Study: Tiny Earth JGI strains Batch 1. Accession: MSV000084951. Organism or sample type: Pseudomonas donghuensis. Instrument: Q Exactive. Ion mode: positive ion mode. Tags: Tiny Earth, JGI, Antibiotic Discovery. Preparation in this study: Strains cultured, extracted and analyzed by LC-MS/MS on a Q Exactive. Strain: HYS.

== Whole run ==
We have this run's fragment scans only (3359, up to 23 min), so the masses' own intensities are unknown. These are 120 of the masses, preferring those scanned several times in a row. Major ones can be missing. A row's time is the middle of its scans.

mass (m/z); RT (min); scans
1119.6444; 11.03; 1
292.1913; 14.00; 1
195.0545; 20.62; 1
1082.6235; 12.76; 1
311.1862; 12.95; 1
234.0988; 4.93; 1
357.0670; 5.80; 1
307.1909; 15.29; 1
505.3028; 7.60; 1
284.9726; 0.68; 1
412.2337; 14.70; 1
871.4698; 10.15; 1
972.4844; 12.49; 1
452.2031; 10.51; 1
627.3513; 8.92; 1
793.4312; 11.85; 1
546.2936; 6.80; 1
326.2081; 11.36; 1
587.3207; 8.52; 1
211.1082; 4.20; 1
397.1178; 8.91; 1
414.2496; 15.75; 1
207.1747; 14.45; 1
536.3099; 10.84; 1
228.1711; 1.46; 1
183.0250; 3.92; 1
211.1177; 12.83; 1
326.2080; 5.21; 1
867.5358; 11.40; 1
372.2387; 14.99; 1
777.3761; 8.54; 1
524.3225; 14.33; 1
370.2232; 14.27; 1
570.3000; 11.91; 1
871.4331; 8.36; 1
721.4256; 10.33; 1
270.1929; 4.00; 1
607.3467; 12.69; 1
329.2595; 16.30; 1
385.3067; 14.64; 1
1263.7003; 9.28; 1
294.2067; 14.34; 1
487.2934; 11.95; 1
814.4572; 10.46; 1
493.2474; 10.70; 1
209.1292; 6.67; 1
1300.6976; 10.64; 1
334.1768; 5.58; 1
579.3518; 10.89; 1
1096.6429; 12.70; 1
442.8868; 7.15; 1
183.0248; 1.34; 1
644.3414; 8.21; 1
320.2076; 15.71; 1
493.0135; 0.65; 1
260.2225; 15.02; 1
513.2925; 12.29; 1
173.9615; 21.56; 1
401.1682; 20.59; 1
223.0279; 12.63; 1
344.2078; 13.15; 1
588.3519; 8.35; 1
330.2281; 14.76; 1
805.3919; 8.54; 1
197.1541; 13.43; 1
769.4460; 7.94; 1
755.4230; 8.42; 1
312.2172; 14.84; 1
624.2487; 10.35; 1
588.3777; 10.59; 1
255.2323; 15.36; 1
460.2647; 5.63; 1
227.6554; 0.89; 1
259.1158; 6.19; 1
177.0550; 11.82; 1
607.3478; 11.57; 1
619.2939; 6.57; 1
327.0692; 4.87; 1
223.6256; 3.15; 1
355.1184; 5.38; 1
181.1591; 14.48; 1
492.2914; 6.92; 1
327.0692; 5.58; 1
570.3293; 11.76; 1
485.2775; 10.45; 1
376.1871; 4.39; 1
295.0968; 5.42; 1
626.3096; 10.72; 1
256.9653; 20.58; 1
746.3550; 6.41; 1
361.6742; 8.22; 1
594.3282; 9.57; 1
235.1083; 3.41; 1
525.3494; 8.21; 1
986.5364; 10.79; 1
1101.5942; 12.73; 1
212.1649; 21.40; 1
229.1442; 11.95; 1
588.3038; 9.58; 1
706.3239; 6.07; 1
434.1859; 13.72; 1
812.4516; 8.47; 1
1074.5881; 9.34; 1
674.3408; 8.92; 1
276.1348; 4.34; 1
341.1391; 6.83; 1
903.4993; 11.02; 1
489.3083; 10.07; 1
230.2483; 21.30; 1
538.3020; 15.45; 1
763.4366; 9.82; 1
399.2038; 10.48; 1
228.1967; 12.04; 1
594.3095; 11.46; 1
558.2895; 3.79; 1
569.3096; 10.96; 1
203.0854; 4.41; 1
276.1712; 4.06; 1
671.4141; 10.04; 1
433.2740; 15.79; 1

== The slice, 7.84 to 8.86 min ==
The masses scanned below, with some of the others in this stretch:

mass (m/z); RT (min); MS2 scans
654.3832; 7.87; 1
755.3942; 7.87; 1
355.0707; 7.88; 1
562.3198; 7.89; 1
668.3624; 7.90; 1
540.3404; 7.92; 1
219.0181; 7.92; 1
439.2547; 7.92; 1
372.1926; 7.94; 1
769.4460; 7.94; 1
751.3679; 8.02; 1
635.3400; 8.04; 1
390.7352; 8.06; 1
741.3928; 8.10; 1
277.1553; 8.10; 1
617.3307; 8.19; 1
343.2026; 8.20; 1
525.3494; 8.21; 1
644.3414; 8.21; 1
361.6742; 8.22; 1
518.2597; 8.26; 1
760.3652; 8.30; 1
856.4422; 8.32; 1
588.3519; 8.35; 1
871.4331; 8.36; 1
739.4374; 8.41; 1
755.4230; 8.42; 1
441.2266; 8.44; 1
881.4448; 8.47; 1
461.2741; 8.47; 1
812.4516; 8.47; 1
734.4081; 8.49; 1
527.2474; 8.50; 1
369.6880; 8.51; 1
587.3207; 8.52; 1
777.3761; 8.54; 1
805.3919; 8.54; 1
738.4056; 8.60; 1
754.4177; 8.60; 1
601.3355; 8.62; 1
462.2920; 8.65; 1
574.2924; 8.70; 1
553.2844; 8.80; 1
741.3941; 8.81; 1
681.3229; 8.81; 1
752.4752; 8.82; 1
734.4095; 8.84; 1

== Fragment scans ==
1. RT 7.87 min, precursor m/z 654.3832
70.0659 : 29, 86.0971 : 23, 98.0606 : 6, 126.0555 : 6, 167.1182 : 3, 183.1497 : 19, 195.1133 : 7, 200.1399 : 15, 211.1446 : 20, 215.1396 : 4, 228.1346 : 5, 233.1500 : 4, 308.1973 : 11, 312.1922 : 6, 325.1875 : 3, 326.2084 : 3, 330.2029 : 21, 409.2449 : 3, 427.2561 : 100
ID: [M+H]+ of C30H51N7O9; a weak lead is CCC(C)C(NC(=O)C(N)CC(N)=O)C(=O)N1CCCC1C(=O)N1CCCC1C(=O)NC(CC(C)C)C(=O)NC(C(=O)O)C(C)O or something close to it. (p = 0.52). Likely class: Polypeptides.
Assigned peaks: 427.2561 C20H35N4O6+; 330.2029 C15H28N3O5+; 312.1922 C15H26N3O4+; 308.1973 C16H26N3O3+; 233.1500 C10H21N2O4+; 228.1346 C10H18N3O3+; 211.1446 C11H19N2O2+; 200.1399 C9H18N3O2+; 195.1133 C10H15N2O2+; 183.1497 C10H19N2O+; 126.0555 C6H8NO2+; 98.0606 C5H8NO+; 86.0971 C5H12N+; 70.0659 C4H8N+

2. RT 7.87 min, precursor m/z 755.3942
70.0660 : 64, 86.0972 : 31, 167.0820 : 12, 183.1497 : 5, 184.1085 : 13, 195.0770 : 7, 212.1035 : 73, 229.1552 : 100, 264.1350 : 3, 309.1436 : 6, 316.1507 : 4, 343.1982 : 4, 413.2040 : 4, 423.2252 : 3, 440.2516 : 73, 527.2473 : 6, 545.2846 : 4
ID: C33H55N8O12+; most likely C33H54N8O12 as [M+H]+. No structure assigned. (p = 0.87).
Assigned peaks: 527.2473 C22H35N6O9+; 309.1436 C11H17N8O3+; 229.1552 C11H21N2O3+; 212.1035 C9H14N3O3+; 195.0770 C9H11N2O3+; 184.1085 C8H14N3O2+; 183.1497 C10H19N2O+; 167.0820 C8H11N2O2+; 86.0972 C5H12N+; 70.0660 C4H8N+

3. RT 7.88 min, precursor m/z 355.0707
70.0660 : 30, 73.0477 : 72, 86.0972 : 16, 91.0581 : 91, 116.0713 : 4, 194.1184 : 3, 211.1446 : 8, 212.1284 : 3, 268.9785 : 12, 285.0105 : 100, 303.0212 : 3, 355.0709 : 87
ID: Likely siloxane background ion. (p = 0.95)

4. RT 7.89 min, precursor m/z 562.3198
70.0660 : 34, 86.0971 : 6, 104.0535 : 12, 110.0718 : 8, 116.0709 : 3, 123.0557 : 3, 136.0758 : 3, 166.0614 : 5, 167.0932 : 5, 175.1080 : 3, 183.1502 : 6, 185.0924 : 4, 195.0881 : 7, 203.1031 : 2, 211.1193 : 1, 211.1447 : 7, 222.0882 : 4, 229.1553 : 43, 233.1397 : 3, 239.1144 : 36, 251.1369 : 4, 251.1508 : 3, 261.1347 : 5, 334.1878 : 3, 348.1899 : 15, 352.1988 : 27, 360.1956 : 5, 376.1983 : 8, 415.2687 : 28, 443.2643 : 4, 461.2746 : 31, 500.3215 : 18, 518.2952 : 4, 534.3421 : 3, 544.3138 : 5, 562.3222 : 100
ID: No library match. No confident formula. Low-mass fragments fit 167.0932 C7H11N4O+, 136.0758 C8H10NO+, 123.0557 C6H7N2O+, 116.0709 C5H10NO2+, 110.0718 C5H8N3+, 86.0971 C5H12N+. Possible markers: 110.0718 (histidine immonium).

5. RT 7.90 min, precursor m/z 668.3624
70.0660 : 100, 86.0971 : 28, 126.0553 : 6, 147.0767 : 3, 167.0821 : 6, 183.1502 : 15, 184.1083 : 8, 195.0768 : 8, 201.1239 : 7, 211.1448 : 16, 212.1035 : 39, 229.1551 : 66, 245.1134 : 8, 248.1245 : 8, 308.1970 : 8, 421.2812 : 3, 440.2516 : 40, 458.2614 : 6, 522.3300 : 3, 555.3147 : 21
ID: C30H50N7O10+; most likely C30H49N7O10 as [M+H]+. No structure assigned. (p = 0.78).
Assigned peaks: 555.3147 C25H43N6O8+ loss of C5H7NO2; 458.2614 C20H36N5O7+; 248.1245 C9H18N3O5+; 245.1134 C10H17N2O5+; 229.1551 C11H21N2O3+; 212.1035 C9H14N3O3+; 211.1448 C11H19N2O2+; 201.1239 C9H17N2O3+; 195.0768 C9H11N2O3+; 184.1083 C8H14N3O2+; 183.1502 C10H19N2O+; 167.0821 C8H11N2O2+; 126.0553 C6H8NO2+; 86.0971 C5H12N+; 70.0660 C4H8N+

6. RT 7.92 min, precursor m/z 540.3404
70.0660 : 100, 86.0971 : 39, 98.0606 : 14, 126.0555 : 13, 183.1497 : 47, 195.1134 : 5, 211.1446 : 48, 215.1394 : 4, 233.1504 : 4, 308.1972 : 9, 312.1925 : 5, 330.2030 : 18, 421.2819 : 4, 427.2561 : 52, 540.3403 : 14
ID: [M+H]+ of C26H45N5O7; a weak lead is CCC(C)C(N)C(=O)N1CCCC1C(=O)N1CCCC1C(=O)NC(CC(C)C)C(=O)NC(C(=O)O)C(C)O or something close to it. (p = 0.52). Likely class: Polypeptides.
Ranked candidates for C26H45N5O7 [M+H]+: 0.28 CCC(C)C(N)C(=O)N1CCCC1C(=O)N1CCCC1C(=O)NC(CC(C)C)C(=O)NC(C(=O)O)C(C)O; 0.03 CCC(C)C(N)C(=O)N1CCCC1C(=O)N1CCCC1C(=O)NC(C(=O)NC(C(=O)O)C(C)O)C(C)CC (in silico); 0.03 CC(C)CC(N)C(=O)N1CCCC1C(=O)N1CCCC1C(=O)NC(CC(C)C)C(=O)NC(C(=O)O)C(C)O (in silico); 0.66 other
Assigned peaks: 540.3403 C26H46N5O7+ precursor; 427.2561 C20H35N4O6+ loss of C6H11NO; 330.2030 C15H28N3O5+; 312.1925 C15H26N3O4+; 308.1972 C16H26N3O3+; 233.1504 C10H21N2O4+; 211.1446 C11H19N2O2+; 195.1134 C10H15N2O2+; 183.1497 C10H19N2O+; 126.0555 C6H8NO2+; 98.0606 C5H8NO+; 86.0971 C5H12N+; 70.0660 C4H8N+

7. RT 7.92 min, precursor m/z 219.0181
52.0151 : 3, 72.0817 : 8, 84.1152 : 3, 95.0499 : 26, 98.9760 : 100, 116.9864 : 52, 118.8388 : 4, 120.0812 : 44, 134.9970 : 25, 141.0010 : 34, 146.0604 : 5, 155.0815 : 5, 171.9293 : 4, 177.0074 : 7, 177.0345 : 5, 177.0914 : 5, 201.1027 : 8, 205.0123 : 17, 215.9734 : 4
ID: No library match. No confident formula.

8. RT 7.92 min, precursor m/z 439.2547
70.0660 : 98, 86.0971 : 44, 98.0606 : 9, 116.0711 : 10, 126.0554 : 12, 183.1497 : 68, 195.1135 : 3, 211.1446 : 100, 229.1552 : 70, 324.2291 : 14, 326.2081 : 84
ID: C21H35N4O6+; most likely C21H34N4O6 as [M+H]+. No structure assigned. This scan alone may not settle the call. (p = 0.72).
Assigned peaks: 326.2081 C16H28N3O4+ loss of C5H7NO2; 324.2291 C17H30N3O3+ loss of C4H5NO3; 229.1552 C11H21N2O3+; 211.1446 C11H19N2O2+; 183.1497 C10H19N2O+; 126.0554 C6H8NO2+; 116.0711 C5H10NO2+; 98.0606 C5H8NO+; 86.0971 C5H12N+; 70.0660 C4H8N+

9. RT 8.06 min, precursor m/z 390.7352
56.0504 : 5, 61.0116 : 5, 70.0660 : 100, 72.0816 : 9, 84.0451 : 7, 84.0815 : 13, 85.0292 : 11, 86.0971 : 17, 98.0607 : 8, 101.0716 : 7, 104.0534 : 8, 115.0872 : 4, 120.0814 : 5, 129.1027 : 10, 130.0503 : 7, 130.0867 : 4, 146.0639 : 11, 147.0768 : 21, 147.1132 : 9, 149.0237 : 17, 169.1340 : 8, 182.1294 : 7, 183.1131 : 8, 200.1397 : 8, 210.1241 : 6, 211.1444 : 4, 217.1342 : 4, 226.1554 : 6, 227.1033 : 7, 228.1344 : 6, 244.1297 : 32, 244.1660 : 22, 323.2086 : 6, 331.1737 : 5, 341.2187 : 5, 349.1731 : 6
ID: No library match. No confident formula. Low-mass fragments fit 169.1340 C9H17N2O+, 147.1132 C6H15N2O2+, 147.0768 C5H11N2O3+, 130.0503 C5H8NO3+, 129.1027 C6H13N2O+, 120.0814 C8H10N+, 101.0716 C4H9N2O+, 98.0607 C5H8NO+, 86.0971 C5H12N+, 84.0815 C5H10N+, 84.0451 C4H6NO+. Possible markers: 86.0971 (leucine or isoleucine immonium).

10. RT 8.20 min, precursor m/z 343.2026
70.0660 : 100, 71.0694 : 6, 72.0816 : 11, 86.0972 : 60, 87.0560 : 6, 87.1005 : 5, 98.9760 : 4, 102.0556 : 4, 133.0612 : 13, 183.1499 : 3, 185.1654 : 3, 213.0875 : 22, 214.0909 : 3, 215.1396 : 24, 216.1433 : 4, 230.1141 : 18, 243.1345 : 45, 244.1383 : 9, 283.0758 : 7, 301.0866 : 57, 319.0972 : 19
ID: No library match. No confident formula. Low-mass fragments fit 87.0560 C3H7N2O+, 86.0972 C5H12N+. Possible markers: 86.0972 (leucine or isoleucine immonium).

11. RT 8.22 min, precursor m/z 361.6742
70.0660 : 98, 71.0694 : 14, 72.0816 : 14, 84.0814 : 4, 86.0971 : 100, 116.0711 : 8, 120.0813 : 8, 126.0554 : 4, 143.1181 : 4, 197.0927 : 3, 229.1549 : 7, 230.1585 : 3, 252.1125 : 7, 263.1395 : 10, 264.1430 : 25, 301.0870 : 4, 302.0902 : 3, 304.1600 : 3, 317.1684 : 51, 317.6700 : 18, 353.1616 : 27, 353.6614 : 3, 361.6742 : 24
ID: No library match. No confident formula. Low-mass fragments fit 120.0813 C8H10N+, 116.0711 C5H10NO2+, 86.0971 C5H12N+. Possible markers: 86.0971 (leucine or isoleucine immonium).

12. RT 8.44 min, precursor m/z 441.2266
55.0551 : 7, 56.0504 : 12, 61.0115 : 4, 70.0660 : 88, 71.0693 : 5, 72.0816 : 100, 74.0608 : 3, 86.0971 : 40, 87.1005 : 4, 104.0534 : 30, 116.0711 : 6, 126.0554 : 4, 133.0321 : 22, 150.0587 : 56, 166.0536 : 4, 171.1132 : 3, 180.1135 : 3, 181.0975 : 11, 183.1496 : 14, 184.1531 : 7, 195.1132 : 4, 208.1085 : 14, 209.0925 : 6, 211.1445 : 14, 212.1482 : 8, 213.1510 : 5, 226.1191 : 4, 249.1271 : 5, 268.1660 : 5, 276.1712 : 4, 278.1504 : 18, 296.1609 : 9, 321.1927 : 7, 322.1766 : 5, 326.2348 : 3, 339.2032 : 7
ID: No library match. No confident formula. Low-mass fragments fit 116.0711 C5H10NO2+, 86.0971 C5H12N+. Possible markers: 86.0971 (leucine or isoleucine immonium).

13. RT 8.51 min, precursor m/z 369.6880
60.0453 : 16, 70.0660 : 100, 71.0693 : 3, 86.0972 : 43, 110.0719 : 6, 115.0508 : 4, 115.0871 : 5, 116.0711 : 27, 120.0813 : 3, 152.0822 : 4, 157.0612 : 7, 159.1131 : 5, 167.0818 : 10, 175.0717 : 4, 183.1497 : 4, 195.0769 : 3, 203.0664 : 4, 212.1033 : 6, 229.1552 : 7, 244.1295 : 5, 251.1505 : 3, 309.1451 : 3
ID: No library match. No confident formula. Low-mass fragments fit 167.0818 C8H11N2O2+, 159.1131 C7H15N2O2+, 157.0612 C6H9N2O3+, 116.0711 C5H10NO2+, 110.0719 C5H8N3+, 86.0972 C5H12N+. Possible markers: 86.0972 (leucine or isoleucine immonium).

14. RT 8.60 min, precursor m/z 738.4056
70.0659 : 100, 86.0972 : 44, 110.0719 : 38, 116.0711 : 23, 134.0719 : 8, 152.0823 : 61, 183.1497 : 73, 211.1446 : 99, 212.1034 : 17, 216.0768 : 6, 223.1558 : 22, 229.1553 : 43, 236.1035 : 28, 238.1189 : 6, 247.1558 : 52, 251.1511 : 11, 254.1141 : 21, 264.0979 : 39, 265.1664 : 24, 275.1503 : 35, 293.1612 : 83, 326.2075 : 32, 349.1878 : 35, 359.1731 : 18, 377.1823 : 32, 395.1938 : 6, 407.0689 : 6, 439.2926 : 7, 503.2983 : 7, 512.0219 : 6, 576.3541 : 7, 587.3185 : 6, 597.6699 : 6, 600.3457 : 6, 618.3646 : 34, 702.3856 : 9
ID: C34H56N7O11+; most likely C34H55N7O11 as [M+H]+. No structure assigned. (p = 0.73).
Ranked candidates for C34H55N7O11 [M+H]+: 0.13 CC(C)CC(NC(=O)C1CCCN1C(=O)C(CC(C)C)NC(=O)C(Cc1cnc[nH]1)NCC(=O)C(O)C(O)C(O)CO)C(=O)N1CCCC1C(=O)O (in silico); 0.87 other
Assigned peaks: 702.3856 C34H52N7O9+ loss of 2 H2O; 587.3185 C28H47N2O11+ loss of C6H9N5; 395.1938 C18H27N4O6+; 359.1731 C18H23N4O4+; 326.2075 C14H26N6O3+•; 264.0979 C12H14N3O4+; 254.1141 C11H16N3O4+; 251.1511 C12H19N4O2+; 238.1189 C11H16N3O3+; 236.1035 C11H14N3O3+; 229.1553 C11H21N2O3+; 223.1558 C11H19N4O+; 216.0768 C11H10N3O2+; 212.1034 C9H14N3O3+; 211.1446 C11H19N2O2+; 183.1497 C10H19N2O+; 152.0823 C7H10N3O+; 134.0719 C7H8N3+; 116.0711 C5H10NO2+; 110.0719 C5H8N3+; 86.0972 C5H12N+; 70.0659 C4H8N+

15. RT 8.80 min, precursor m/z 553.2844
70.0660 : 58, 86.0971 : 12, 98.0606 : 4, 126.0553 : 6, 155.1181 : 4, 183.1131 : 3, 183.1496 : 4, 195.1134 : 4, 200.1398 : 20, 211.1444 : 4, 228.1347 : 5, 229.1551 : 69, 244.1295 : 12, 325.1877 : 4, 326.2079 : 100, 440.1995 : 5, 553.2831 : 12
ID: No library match. No confident formula. Low-mass fragments fit 126.0553 C6H8NO2+, 86.0971 C5H12N+.

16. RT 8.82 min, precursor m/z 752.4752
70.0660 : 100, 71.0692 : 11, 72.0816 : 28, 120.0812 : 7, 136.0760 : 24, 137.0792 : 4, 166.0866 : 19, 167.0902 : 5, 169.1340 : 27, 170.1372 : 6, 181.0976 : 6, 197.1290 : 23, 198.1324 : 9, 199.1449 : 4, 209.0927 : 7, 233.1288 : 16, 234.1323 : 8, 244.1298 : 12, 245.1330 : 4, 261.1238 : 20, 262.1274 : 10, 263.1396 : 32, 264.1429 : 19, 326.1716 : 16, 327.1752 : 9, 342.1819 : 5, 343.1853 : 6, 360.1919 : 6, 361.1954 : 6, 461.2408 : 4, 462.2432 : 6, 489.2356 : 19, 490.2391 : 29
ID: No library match. No confident formula. Low-mass fragments fit 169.1340 C9H17N2O+, 136.0760 C8H10NO+, 120.0812 C8H10N+. Possible markers: 136.0760 (tyrosine immonium).

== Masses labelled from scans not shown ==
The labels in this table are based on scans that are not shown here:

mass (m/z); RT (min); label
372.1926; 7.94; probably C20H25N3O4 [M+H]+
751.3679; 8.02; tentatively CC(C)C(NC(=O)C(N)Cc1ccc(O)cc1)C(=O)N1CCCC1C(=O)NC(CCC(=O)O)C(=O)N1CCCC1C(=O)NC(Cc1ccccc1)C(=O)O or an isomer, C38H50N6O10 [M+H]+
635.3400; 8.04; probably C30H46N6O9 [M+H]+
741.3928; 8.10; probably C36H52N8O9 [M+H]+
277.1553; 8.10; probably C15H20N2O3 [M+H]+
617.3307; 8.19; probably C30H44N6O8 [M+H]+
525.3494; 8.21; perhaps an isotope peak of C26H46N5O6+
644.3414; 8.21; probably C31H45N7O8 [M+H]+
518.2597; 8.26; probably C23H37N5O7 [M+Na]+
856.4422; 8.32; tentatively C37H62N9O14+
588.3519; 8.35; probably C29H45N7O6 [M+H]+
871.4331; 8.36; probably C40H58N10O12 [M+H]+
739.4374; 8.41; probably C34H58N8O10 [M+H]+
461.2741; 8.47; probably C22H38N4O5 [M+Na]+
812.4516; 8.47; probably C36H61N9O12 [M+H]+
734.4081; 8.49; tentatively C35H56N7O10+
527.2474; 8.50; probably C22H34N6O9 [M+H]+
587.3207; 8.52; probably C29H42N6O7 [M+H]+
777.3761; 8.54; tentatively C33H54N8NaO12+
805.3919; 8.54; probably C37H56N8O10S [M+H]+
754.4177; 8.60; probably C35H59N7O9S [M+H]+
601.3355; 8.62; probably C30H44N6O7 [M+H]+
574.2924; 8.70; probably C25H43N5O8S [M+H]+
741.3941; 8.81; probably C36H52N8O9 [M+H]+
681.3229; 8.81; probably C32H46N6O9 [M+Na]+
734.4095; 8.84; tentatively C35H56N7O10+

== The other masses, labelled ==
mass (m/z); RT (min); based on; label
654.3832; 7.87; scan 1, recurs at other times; tentatively CCC(C)C(NC(=O)C(N)CC(N)=O)C(=O)N1CCCC1C(=O)N1CCCC1C(=O)NC(CC(C)C)C(=O)NC(C(=O)O)C(C)O or an isomer, C30H51N7O9 [M+H]+ (perhaps background, or a peak's tail)
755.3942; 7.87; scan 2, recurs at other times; probably C33H54N8O12 [M+H]+ (perhaps background, or a peak's tail)
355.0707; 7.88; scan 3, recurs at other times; probably a siloxane background ion (perhaps background, or a peak's tail)
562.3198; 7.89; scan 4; unlabelled
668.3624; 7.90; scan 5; probably C30H49N7O10 [M+H]+
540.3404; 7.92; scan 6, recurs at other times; tentatively CCC(C)C(N)C(=O)N1CCCC1C(=O)N1CCCC1C(=O)NC(CC(C)C)C(=O)NC(C(=O)O)C(C)O or an isomer, C26H45N5O7 [M+H]+ (perhaps background, or a peak's tail)
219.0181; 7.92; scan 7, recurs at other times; unlabelled (perhaps background, or a peak's tail)
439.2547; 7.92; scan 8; probably C21H34N4O6 [M+H]+
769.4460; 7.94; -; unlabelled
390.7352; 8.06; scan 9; unlabelled
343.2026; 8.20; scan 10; unlabelled
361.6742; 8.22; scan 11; unlabelled
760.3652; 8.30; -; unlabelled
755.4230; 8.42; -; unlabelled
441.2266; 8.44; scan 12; unlabelled
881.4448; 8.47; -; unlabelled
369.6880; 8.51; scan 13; unlabelled
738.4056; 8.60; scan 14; probably C34H55N7O11 [M+H]+
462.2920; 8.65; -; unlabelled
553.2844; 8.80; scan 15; unlabelled
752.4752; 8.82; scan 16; unlabelled